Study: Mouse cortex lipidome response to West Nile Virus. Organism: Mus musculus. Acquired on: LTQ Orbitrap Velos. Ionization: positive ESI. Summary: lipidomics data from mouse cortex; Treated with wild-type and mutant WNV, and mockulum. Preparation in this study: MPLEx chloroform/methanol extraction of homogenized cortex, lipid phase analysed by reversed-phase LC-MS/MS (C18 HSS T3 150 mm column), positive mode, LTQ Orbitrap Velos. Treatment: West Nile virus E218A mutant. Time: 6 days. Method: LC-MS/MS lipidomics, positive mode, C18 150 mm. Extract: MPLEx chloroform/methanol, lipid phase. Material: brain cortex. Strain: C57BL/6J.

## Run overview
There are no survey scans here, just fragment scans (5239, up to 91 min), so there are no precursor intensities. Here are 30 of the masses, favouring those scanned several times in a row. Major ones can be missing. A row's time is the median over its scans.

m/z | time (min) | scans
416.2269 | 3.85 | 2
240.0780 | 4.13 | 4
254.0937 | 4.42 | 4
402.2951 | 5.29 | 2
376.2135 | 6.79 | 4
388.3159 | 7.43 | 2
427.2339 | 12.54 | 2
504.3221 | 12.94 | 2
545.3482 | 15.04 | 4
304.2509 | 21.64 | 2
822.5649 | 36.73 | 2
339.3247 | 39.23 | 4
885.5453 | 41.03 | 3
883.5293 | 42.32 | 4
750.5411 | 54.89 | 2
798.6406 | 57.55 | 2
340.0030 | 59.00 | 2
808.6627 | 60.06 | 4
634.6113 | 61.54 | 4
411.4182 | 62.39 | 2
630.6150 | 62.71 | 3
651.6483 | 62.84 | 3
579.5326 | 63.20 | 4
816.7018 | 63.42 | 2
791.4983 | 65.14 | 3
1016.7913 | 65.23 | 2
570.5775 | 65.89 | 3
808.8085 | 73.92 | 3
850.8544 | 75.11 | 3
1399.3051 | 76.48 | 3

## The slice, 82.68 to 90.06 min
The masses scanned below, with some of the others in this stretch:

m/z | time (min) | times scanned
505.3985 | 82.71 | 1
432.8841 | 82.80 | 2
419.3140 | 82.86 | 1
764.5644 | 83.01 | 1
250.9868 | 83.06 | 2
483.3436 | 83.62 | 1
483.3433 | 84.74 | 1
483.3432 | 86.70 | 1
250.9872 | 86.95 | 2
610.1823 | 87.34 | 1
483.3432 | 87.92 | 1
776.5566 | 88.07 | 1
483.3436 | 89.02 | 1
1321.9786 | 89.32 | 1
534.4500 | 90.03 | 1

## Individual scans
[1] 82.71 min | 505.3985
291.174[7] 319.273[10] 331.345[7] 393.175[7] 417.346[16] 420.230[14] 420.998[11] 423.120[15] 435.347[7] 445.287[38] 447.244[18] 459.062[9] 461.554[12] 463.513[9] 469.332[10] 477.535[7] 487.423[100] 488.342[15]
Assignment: Best ion formula, uncertain: C30H53N2O4+. A better scan would help confirm this. Some main peaks are unassigned, so the spectrum may be mixed.

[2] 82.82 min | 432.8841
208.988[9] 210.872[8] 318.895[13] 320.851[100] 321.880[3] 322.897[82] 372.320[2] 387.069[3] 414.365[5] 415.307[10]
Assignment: Likely inorganic or metal-containing ion. A better scan would help confirm this.

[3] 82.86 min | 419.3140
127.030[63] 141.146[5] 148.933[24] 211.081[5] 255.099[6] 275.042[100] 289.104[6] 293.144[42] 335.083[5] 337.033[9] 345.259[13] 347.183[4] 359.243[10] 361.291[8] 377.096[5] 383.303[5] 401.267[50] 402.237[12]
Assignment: Best ion formula, uncertain: C26H43O4+. A better scan would help confirm this. Some main peaks are unassigned, so the spectrum may be mixed.

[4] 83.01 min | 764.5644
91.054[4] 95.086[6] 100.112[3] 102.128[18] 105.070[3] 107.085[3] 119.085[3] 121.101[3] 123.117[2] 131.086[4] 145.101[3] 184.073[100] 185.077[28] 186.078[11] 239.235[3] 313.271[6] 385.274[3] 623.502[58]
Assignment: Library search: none. Formula: undetermined. Fragments with one fitting formula: 102.128 C6H16N+, 95.086 C7H11+.

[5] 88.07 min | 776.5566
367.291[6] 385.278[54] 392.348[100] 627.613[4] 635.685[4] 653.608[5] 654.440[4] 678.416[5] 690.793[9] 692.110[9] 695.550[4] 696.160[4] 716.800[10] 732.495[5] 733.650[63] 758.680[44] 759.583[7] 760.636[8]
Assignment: Best ion formula, uncertain: C45H79NO7P+. Some main peaks are unassigned, so the spectrum may be mixed.

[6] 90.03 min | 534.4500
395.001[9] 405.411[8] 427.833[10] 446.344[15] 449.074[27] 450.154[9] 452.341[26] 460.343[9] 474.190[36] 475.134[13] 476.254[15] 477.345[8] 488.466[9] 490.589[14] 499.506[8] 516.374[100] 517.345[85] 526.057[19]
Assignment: Best ion formula, uncertain: C33H60NO4+. A better scan would help confirm this. Some main peaks are unassigned, so the spectrum may be mixed.

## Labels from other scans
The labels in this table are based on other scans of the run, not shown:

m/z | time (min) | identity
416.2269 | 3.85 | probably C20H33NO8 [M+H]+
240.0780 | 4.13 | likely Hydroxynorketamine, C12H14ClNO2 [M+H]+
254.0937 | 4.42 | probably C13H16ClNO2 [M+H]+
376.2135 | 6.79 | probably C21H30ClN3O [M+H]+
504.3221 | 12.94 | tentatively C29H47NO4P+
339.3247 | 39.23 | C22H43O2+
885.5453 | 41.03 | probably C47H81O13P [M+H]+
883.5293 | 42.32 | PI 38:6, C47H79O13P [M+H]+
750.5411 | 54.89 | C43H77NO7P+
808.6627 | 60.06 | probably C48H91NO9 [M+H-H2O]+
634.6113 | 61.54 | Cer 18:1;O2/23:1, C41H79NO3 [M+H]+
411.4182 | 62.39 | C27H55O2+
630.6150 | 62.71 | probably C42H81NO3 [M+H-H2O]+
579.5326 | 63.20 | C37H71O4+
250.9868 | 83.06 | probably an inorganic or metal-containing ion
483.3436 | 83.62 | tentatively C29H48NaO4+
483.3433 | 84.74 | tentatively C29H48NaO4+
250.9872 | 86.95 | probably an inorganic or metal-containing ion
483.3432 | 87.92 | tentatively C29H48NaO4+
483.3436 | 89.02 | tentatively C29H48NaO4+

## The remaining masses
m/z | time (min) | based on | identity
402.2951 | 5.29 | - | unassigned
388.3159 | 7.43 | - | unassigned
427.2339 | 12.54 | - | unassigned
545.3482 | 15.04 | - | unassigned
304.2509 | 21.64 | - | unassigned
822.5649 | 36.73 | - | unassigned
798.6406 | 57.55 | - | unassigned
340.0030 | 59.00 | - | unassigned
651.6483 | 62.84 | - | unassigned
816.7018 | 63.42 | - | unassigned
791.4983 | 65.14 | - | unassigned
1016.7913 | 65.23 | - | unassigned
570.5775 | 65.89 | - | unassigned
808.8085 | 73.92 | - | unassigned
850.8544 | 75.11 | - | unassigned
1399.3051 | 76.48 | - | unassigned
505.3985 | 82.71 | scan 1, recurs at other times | tentatively C30H53N2O4+ (the spectrum may be mixed) (perhaps background, or a peak's tail)
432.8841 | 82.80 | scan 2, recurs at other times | probably an inorganic or metal-containing ion (perhaps background, or a peak's tail)
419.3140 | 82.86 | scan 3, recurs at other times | tentatively C26H43O4+ (the spectrum may be mixed) (perhaps background, or a peak's tail)
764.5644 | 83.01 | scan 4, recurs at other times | unassigned (perhaps background, or a peak's tail)
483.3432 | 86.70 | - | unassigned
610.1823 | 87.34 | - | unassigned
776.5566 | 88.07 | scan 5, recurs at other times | tentatively C45H79NO7P+ (the spectrum may be mixed) (perhaps background, or a peak's tail)
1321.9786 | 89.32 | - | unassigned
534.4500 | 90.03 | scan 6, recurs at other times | tentatively C33H60NO4+ (the spectrum may be mixed) (perhaps background, or a peak's tail)